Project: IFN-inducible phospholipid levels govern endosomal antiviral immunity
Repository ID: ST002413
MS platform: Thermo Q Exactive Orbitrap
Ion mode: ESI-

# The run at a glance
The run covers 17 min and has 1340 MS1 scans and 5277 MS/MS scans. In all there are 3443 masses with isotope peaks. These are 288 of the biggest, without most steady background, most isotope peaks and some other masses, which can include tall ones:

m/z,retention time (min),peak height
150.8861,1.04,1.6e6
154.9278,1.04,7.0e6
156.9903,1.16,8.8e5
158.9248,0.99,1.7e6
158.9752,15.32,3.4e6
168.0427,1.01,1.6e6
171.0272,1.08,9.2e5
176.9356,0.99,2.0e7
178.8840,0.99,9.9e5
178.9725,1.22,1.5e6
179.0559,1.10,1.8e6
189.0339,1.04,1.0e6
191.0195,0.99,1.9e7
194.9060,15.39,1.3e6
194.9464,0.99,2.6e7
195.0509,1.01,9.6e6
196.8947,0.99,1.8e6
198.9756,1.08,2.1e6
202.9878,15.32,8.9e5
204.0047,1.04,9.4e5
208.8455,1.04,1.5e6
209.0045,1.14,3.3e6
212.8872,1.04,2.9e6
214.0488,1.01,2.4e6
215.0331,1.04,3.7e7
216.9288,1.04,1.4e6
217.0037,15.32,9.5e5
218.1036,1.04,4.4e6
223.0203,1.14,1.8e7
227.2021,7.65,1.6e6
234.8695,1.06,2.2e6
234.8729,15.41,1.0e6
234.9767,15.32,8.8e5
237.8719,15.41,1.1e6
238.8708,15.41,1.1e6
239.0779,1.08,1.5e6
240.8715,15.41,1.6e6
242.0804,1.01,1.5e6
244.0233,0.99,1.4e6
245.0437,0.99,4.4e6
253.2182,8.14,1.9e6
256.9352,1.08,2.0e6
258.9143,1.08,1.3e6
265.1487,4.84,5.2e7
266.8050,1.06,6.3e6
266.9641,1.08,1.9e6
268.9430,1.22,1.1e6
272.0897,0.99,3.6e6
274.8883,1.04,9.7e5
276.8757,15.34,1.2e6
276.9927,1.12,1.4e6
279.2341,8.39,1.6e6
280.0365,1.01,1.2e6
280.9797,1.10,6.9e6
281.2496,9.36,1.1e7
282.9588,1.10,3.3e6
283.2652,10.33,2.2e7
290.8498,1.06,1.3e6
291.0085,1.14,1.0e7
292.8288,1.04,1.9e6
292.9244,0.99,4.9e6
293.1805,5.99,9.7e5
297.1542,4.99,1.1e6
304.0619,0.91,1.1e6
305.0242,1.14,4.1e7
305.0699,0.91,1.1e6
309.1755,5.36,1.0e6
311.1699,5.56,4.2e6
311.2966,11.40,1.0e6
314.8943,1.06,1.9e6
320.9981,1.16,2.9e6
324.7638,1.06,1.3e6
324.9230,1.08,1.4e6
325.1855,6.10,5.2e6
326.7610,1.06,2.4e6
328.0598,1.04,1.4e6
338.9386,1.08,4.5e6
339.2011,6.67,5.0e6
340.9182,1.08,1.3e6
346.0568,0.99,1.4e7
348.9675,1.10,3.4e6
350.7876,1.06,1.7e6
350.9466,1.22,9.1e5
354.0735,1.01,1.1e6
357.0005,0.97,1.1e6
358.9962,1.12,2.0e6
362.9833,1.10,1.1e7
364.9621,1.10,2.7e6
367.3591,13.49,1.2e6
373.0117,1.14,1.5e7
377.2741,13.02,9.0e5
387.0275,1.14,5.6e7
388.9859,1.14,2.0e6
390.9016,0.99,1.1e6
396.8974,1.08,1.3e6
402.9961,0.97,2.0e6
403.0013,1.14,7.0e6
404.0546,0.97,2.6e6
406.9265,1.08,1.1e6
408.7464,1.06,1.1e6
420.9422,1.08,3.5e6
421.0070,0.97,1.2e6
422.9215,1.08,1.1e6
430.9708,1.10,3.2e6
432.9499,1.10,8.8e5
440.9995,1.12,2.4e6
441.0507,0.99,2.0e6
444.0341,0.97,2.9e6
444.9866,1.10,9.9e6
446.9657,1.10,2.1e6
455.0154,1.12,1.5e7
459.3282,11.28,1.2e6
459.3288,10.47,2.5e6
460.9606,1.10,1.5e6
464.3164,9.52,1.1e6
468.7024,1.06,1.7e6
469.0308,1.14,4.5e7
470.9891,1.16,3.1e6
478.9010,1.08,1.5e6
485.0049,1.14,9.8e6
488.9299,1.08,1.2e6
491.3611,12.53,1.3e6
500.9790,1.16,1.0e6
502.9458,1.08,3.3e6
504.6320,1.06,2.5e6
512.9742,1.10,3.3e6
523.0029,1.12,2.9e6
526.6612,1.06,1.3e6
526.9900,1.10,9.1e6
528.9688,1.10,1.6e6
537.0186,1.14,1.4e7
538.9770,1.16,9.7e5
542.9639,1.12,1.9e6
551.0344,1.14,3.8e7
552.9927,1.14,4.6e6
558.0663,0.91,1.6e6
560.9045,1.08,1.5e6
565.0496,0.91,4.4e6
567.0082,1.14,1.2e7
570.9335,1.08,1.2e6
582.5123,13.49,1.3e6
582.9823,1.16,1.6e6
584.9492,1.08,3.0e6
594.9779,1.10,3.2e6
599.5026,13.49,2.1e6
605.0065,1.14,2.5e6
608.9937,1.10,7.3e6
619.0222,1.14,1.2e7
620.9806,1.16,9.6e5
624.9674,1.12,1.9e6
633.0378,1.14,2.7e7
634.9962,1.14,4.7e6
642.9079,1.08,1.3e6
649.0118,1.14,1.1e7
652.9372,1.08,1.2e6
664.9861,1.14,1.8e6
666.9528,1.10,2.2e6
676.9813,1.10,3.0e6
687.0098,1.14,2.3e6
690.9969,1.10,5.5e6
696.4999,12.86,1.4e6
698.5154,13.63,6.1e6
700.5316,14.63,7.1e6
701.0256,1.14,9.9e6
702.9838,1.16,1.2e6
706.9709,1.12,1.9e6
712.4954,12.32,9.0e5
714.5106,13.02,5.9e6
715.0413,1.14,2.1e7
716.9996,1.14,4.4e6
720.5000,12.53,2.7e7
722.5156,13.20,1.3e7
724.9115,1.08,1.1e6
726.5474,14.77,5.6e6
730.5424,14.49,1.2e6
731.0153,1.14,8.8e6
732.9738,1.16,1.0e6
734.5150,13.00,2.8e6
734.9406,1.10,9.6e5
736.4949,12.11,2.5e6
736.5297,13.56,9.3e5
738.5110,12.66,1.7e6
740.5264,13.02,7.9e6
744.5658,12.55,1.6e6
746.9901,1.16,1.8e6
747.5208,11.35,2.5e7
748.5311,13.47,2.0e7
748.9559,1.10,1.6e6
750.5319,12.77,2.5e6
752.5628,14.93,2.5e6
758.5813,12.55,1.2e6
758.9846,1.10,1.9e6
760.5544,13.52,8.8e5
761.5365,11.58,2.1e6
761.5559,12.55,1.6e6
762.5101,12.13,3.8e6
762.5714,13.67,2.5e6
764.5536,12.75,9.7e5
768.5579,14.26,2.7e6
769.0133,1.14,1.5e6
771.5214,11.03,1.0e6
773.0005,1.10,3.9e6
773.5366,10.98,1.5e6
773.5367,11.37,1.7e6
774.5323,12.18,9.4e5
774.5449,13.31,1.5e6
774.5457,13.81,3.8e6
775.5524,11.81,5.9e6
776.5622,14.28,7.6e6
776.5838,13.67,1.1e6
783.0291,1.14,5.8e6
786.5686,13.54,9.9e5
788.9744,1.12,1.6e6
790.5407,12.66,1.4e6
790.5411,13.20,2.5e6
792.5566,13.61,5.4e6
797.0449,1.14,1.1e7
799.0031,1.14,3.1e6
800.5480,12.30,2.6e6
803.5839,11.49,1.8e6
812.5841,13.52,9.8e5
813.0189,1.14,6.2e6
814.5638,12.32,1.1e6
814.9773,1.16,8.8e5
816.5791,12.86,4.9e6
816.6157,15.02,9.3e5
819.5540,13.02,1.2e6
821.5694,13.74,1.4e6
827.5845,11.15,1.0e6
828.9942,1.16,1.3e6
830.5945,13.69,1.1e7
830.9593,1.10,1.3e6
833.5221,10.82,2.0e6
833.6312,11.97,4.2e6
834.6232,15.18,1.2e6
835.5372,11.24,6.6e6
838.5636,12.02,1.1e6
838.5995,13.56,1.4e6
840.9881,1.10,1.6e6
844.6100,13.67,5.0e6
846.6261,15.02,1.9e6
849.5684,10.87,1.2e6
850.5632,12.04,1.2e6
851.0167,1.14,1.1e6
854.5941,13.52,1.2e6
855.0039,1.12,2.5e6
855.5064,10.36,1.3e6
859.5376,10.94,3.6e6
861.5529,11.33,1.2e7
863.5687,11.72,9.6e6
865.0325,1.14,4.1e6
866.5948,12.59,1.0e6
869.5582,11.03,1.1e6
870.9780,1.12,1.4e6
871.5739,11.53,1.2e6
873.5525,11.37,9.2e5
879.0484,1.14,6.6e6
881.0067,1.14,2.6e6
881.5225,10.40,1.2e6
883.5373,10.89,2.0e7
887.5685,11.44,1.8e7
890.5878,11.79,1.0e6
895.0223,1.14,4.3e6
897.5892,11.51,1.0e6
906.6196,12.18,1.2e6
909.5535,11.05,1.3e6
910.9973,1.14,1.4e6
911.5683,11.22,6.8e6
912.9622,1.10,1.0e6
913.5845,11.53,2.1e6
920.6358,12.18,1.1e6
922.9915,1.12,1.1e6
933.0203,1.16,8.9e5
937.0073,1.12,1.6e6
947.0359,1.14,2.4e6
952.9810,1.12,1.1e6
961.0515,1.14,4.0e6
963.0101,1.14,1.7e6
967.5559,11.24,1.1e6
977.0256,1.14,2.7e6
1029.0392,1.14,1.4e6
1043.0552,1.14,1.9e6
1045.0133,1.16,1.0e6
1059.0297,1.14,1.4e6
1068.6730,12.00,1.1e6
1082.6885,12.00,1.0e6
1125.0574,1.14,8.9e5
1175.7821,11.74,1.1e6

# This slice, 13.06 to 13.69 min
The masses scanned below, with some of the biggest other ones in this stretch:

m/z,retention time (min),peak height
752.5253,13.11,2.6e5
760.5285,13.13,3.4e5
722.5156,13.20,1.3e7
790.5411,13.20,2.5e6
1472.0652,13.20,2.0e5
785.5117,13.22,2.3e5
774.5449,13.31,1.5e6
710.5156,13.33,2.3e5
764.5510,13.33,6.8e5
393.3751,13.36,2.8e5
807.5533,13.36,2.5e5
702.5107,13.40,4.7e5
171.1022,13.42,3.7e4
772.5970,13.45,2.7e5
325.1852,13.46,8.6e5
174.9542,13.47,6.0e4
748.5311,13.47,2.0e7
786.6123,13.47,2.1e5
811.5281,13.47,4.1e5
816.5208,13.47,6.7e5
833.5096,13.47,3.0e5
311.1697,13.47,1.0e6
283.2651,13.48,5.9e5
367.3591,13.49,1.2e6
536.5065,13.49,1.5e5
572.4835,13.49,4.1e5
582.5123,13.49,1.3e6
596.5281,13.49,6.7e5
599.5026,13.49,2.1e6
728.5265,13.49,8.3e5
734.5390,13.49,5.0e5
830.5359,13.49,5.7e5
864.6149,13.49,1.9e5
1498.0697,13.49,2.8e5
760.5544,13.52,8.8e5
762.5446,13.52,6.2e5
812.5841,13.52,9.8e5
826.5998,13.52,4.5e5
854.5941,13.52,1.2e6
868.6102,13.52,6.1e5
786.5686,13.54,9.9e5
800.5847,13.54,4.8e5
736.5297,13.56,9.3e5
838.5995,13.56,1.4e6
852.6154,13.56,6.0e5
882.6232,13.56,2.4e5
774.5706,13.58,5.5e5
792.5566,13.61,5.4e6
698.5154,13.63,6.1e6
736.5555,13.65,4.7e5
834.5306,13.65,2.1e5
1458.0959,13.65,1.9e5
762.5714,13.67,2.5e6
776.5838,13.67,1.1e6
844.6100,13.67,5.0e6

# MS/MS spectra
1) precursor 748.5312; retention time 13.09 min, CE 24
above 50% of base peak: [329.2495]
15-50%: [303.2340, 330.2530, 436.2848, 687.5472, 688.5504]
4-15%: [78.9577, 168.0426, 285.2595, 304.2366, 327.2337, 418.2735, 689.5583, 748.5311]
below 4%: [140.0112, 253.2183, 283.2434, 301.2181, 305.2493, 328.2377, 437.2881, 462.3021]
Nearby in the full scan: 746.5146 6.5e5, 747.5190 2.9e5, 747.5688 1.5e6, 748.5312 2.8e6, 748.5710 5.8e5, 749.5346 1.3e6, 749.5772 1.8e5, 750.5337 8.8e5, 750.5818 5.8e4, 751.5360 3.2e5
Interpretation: Composition C43H75NO7P-; not identified further. Confidence 0.98. Class: Glycerophospholipids.
Peaks:
- m/z 748.5311 precursor
- m/z 436.2848 C21H43NO6P-
- m/z 418.2735 C21H41NO5P-
- m/z 329.2495 C22H33O2-
- m/z 327.2337 C22H31O2-
- m/z 303.2340 C20H31O2-
- m/z 285.2595 C21H33-
- m/z 168.0426 C4H11NO4P-

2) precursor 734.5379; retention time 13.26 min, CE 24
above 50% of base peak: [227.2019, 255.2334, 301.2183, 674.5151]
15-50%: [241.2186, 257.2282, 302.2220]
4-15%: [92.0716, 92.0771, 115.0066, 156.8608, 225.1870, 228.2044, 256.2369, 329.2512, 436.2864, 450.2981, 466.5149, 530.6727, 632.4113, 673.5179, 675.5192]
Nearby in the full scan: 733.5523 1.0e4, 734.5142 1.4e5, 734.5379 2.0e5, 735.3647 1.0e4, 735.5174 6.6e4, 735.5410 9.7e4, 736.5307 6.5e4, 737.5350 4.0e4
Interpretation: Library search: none. No confident formula. Precursor loses C2H4O2 to 674.5151.

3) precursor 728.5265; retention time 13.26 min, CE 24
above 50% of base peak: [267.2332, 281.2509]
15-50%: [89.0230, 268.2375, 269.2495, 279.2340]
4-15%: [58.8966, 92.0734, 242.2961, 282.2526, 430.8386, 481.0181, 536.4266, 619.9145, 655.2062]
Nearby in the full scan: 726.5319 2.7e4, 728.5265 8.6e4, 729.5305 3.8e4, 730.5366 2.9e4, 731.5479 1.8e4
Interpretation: Likely formula C40H76NO8P ([M-H]-, ion C40H75NO8P-). A better scan would help confirm this. Confidence 0.93.
Peaks:
- m/z 279.2340 C18H31O2-
- m/z 269.2495 C17H33O2-
- m/z 267.2332 C17H31O2-

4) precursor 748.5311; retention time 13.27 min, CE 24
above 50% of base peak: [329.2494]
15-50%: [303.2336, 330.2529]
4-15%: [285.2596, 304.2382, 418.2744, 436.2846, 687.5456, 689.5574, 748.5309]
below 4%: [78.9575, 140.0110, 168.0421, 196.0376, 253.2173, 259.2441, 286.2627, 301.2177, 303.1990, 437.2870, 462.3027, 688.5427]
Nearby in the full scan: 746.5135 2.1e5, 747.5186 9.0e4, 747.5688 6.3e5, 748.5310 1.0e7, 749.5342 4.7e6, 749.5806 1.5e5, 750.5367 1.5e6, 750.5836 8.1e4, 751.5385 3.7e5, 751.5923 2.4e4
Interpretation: Composition C43H75NO7P-; not identified further. Confidence 1.00.
Peaks:
- m/z 748.5309 precursor
- m/z 436.2846 C21H43NO6P-
- m/z 418.2744 C21H41NO5P-
- m/z 329.2494 C22H33O2-
- m/z 303.2336 C20H31O2-
- m/z 285.2596 C21H33-

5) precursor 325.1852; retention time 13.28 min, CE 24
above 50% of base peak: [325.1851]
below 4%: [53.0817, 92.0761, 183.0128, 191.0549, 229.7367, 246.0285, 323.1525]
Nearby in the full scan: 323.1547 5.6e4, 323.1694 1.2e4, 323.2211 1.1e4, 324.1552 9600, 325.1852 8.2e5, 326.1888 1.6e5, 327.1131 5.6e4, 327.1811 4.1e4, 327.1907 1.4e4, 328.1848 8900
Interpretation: Likely formula C18H30O3S ([M-H]-, ion C18H29O3S-).

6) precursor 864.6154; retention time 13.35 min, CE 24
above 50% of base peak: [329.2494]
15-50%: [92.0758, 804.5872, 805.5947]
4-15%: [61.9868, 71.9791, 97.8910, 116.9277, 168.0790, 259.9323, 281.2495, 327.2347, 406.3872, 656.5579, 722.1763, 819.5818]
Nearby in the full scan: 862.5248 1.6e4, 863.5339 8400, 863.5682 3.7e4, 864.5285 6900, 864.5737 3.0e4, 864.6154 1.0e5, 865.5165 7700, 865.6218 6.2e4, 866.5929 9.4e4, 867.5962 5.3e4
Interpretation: Best ion formula, uncertain: C49H87NO9P-. Confidence 0.72.
Peaks:
- m/z 819.5818 C47H82NO8P-•
- m/z 329.2494 C22H33O2-
- m/z 281.2495 C18H33O2-
- m/z 168.0790 C5H15NO3P-

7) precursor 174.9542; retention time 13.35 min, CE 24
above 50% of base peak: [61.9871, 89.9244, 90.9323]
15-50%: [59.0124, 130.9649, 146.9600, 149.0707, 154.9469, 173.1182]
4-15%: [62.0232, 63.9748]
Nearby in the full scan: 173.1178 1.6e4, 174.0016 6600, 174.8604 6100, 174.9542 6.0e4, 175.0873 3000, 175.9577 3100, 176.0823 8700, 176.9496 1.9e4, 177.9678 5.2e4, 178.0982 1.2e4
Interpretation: Reads as inorganic or metal-containing ion. Confidence 0.80.

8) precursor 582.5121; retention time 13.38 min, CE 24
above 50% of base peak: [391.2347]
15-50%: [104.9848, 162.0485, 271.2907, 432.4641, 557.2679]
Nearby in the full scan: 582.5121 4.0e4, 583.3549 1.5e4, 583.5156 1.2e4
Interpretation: Composition C35H68NO5-; not identified further. A better scan would help confirm this. Some main peaks are unassigned, so the spectrum may be mixed.

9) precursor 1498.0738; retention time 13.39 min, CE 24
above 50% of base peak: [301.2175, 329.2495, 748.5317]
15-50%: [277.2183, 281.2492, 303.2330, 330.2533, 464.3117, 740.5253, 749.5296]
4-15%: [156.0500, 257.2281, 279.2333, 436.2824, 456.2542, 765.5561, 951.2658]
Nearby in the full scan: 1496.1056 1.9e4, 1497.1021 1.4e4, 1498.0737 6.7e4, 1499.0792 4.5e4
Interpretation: This mass peaks at the same time as that of scan 1, and the two masses fit one molecule, C43H76NO7P, as [M-H]- there and [2M-H]- here. The ion is then C86H151N2O14P2-.
Peaks:
- m/z 303.2330 C20H31O2-
- m/z 301.2175 C20H29O2-
- m/z 281.2492 C18H33O2-
- m/z 279.2333 C18H31O2-
- m/z 277.2183 C18H29O2-
- m/z 257.2281 C19H29-

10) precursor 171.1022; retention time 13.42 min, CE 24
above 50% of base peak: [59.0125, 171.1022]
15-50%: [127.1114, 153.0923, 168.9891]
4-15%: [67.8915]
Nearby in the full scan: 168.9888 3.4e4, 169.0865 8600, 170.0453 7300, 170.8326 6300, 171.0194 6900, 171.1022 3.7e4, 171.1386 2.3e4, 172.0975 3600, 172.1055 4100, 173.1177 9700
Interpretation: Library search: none. No confident formula. Precursor loses CO2 to 127.1114. The spectrum may be mixed.

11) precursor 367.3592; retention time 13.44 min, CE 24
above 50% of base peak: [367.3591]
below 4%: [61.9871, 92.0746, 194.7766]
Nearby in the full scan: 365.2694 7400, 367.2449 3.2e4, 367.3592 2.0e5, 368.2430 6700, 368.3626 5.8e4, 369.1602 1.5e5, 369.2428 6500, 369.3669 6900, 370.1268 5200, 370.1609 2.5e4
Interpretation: Best ion formula, uncertain: C24H47O2-.

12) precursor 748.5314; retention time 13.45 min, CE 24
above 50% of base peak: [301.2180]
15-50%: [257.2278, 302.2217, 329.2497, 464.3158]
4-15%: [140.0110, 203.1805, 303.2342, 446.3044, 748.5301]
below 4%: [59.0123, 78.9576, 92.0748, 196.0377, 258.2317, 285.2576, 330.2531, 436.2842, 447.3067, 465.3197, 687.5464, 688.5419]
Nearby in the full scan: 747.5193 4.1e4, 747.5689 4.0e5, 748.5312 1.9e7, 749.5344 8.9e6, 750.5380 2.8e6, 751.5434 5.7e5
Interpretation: Composition C43H75NO7P-; not identified further. Confidence 1.00.
Peaks:
- m/z 748.5301 precursor
- m/z 464.3158 C23H47NO6P-
- m/z 446.3044 C23H45NO5P-
- m/z 329.2497 C22H33O2-
- m/z 303.2342 C20H31O2-
- m/z 301.2180 C20H29O2-
- m/z 257.2278 C19H29-
- m/z 203.1805 C15H23-

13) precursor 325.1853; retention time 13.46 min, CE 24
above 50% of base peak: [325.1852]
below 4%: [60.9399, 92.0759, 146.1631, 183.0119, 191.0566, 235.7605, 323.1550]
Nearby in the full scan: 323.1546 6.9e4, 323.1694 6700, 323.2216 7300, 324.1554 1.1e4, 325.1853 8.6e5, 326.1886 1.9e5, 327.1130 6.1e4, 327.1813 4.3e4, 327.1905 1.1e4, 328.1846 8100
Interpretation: Likely formula C18H30O3S ([M-H]-, ion C18H29O3S-).

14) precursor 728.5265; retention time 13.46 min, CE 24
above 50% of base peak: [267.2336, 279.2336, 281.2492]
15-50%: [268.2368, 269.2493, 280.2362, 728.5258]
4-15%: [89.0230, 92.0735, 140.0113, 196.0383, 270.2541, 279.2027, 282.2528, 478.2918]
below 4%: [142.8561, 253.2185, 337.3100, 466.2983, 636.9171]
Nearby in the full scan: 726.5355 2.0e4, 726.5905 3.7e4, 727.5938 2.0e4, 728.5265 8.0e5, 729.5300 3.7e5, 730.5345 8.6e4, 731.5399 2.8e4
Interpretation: [M-H]- of PE 35:2, C40H76NO8P (rule-based lipid annotation). Only the total of carbons and double bonds is known.
Peaks:
- m/z 728.5258 precursor
- m/z 281.2492 C18H33O2-
- m/z 279.2336 C18H31O2-
- m/z 269.2493 C17H33O2-
- m/z 267.2336 C17H31O2-
- m/z 196.0383 C5H11NO5P-
- m/z 140.0113 C2H7NO4P-

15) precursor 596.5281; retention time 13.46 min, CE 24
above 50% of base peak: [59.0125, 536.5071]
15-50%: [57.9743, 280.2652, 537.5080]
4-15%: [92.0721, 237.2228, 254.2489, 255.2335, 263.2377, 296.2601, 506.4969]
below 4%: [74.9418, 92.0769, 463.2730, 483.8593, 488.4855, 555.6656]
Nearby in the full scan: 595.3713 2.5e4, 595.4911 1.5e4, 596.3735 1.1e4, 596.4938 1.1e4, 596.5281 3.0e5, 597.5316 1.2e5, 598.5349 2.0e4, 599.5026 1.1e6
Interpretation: Composition C36H70NO5-; not identified further. Confidence 1.00.
Peaks:
- m/z 536.5071 C34H66NO3- loss of C2H4O2
- m/z 296.2601 C18H34NO2-
- m/z 280.2652 C18H34NO-
- m/z 263.2377 C18H31O-
- m/z 255.2335 C16H31O2-
- m/z 254.2489 C16H32NO-
- m/z 237.2228 C16H29O-
- m/z 92.0721 C3H10NO2-

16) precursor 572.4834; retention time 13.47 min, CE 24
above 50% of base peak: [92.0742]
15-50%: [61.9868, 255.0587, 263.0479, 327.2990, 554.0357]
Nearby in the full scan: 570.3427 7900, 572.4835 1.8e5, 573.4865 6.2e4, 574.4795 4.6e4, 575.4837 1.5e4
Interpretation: Appears at about the same time as scan 8, and together they fit one molecule, C34H67NO3, as [M+HCOO]- there and [M+Cl]- here. So this ion is probably C34H67ClNO3-.

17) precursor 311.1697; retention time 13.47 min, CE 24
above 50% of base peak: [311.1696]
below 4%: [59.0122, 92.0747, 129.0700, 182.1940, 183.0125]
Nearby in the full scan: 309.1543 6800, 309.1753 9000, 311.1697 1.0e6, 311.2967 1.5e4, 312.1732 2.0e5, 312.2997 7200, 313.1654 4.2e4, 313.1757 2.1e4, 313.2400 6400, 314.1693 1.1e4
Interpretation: Best ion formula, uncertain: C17H27O3S-.

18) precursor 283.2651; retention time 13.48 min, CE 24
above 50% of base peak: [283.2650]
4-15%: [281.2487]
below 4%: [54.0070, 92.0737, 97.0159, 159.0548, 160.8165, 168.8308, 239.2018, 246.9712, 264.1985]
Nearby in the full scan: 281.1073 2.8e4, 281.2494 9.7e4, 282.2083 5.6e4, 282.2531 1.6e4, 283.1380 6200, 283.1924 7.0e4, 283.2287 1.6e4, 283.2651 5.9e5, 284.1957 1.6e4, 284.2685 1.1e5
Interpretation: Composition C18H35O2-; not identified further. Possibly formed in the source.

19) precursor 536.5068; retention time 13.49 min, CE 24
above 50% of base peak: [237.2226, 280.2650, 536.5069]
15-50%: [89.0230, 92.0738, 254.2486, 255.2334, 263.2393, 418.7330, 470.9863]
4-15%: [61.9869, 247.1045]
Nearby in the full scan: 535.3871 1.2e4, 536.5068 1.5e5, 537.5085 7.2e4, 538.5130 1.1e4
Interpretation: Elutes with scan 8, and together they fit one molecule, C34H67NO3, as [M+HCOO]- there and [M-H]- here. The ion is then C34H66NO3-.
Peaks:
- m/z 536.5069 precursor
- m/z 280.2650 C18H34NO-
- m/z 263.2393 C18H31O-
- m/z 255.2334 C16H31O2-
- m/z 254.2486 C16H32NO-
- m/z 237.2226 C16H29O-

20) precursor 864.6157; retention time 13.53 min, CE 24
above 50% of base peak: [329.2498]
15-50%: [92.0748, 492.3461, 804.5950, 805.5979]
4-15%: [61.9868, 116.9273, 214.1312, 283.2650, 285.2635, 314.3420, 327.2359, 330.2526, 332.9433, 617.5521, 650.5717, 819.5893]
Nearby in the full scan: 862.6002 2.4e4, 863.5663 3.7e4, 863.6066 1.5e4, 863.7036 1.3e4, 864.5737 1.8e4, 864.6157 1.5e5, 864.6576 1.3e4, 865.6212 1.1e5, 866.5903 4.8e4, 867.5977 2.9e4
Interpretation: Likely formula C48H86NO7P ([M+HCOO]-, ion C49H87NO9P-). Confidence 0.89.
Peaks:
- m/z 804.5950 C47H83NO7P- loss of C2H4O2
- m/z 617.5521 C40H73O4-
- m/z 492.3461 C25H51NO6P-
- m/z 329.2498 C22H33O2-
- m/z 283.2650 C18H35O2-

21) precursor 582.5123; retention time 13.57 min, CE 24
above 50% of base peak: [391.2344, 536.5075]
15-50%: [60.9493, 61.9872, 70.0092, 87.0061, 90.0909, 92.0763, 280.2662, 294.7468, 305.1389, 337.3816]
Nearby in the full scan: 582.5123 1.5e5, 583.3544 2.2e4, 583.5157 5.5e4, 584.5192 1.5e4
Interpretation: Appears at about the same time as scan 15, and the two masses fit one molecule, C34H67NO3, as [M+CH3COO]- there and [M+HCOO]- here. That would make the ion C35H68NO5-.

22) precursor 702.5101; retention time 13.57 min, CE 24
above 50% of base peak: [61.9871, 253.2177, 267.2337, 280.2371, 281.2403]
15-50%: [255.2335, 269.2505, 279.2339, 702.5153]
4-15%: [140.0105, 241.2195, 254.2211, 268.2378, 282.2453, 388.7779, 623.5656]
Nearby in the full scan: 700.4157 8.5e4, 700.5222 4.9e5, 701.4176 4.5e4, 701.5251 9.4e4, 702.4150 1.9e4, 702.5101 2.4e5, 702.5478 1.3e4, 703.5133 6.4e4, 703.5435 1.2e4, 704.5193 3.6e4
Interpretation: Composition C38H73NO8P-; not identified further. Confidence 0.97.
Peaks:
- m/z 702.5153 precursor
- m/z 279.2339 C18H31O2-
- m/z 267.2337 C17H31O2-
- m/z 255.2335 C16H31O2-
- m/z 253.2177 C16H29O2-

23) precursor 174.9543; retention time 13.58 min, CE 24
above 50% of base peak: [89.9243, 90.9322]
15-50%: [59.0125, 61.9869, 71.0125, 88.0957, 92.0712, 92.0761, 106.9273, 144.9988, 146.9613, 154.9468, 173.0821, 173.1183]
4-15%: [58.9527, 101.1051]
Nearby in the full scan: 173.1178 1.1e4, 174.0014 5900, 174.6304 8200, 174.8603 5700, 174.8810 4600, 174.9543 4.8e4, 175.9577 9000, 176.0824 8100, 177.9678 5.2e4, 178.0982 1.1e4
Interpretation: Reads as inorganic or metal-containing ion. Confidence 0.80.

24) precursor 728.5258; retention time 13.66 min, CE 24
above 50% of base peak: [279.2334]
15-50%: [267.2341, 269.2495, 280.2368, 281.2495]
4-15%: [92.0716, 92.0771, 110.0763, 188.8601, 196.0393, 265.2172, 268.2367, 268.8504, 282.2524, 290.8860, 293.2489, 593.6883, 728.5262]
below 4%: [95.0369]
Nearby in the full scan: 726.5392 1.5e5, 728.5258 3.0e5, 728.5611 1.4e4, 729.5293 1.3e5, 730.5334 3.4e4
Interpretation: phosphatidylethanolamine; PE 35:2; C40H76NO8P; [M-H]-.
Peaks:
- m/z 728.5262 precursor
- m/z 293.2489 C19H33O2-
- m/z 281.2495 C18H33O2-
- m/z 279.2334 C18H31O2-
- m/z 269.2495 C17H33O2-
- m/z 267.2341 C17H31O2-
- m/z 265.2172 C17H29O2-
- m/z 196.0393 C5H11NO5P-
- m/z 92.0716 C3H10NO2-

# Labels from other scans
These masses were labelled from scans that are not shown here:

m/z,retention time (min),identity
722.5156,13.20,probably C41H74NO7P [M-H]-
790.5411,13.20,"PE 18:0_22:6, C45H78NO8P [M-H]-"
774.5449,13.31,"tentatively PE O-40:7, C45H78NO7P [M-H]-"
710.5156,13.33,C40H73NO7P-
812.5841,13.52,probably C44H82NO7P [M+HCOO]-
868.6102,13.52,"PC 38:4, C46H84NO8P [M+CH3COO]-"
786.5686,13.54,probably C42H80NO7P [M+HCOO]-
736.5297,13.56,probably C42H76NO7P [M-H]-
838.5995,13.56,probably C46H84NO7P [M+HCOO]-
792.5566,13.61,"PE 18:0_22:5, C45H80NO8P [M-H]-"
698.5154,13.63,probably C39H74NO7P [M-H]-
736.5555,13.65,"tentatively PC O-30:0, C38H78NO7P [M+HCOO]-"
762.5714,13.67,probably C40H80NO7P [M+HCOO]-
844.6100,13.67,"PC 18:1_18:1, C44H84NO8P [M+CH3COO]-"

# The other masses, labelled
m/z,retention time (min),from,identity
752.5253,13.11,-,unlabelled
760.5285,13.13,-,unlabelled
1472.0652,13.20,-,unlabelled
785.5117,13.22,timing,probably [M+NO3]- of the molecule that gives 722.5156 (C41H74NO7P)
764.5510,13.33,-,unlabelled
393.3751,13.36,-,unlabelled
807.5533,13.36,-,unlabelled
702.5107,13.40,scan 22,C38H73NO8P-
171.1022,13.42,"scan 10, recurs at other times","unlabelled (perhaps background, or a peak's tail)"
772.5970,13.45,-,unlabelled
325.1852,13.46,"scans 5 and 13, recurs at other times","probably C18H30O3S [M-H]- (perhaps background, or a peak's tail)"
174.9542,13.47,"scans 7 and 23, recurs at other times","probably an inorganic or metal-containing ion (perhaps background, or a peak's tail)"
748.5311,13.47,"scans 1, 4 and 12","C43H75NO7P-, which with 811.5281, 816.5208, 830.5359 and 1498.0697 fits [M-H]- of C43H76NO7P"
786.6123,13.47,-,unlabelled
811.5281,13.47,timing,probably [M+NO3]- of the molecule that gives 748.5311 (C43H76NO7P)
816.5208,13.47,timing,probably [M-H+HCOONa]- of the molecule that gives 748.5311 (C43H76NO7P)
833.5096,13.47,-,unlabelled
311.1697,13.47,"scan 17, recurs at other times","tentatively C17H27O3S- (perhaps background, or a peak's tail)"
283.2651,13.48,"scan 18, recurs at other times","probably C18H35O2- (perhaps background, or a peak's tail)"
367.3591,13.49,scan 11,tentatively C24H47O2-
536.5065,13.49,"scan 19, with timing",probably [M-H]- of the molecule that gives 582.5123 (C34H67NO3)
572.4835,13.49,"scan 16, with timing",probably [M+Cl]- of the molecule that gives 582.5123 (C34H67NO3)
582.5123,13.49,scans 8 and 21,"probably C35H68NO5- (the spectrum may be mixed), which with 536.5065, 572.4835 and 599.5026 fits [M+HCOO]- of C34H67NO3"
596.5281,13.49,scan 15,C36H70NO5-
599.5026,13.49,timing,probably [M+NO3]- of the molecule that gives 582.5123 (C34H67NO3)
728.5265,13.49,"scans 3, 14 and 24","PE 35:2, C40H76NO8P [M-H]-"
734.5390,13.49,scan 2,unlabelled
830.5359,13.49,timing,probably [M-H+CH3COONa]- of the molecule that gives 748.5311 (C43H76NO7P)
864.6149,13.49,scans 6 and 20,probably C48H86NO7P [M+HCOO]-
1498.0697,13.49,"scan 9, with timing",probably [2M-H]- of the molecule that gives 748.5311 (C43H76NO7P)
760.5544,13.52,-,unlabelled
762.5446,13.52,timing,probably [M+Na-2H]- of the molecule that gives 786.5686 (C42H80NO7P)
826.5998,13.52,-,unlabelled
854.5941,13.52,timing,probably [M+HCOO]- of the molecule that gives 868.6102 (PC 38:4)
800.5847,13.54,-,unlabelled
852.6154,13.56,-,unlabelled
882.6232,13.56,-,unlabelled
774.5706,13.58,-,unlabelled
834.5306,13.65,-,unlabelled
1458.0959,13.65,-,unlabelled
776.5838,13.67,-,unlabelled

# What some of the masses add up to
- At 13.20 min, 2 masses probably come from one molecule, C41H74NO7P: 722.5156 [M-H]- and 785.5117 [M+NO3]-.
- At 13.47 min, 5 masses probably come from one molecule, C43H76NO7P: 748.5311 [M-H]-, 811.5281 [M+NO3]-, 816.5208 [M-H+HCOONa]-, 830.5359 [M-H+CH3COONa]- and 1498.0697 [2M-H]-.
- At 13.49 min, 4 masses probably come from one molecule, C34H67NO3: 582.5123 [M+HCOO]-, 536.5065 [M-H]-, 572.4835 [M+Cl]- and 599.5026 [M+NO3]-.
- At 13.52 min, 2 masses probably come from one molecule, PC 38:4 (C46H84NO8P): 868.6102 [M+CH3COO]- and 854.5941 [M+HCOO]-.
- At 13.54 min, 2 masses probably come from one molecule, C42H80NO7P: 786.5686 [M+HCOO]- and 762.5446 [M+Na-2H]-.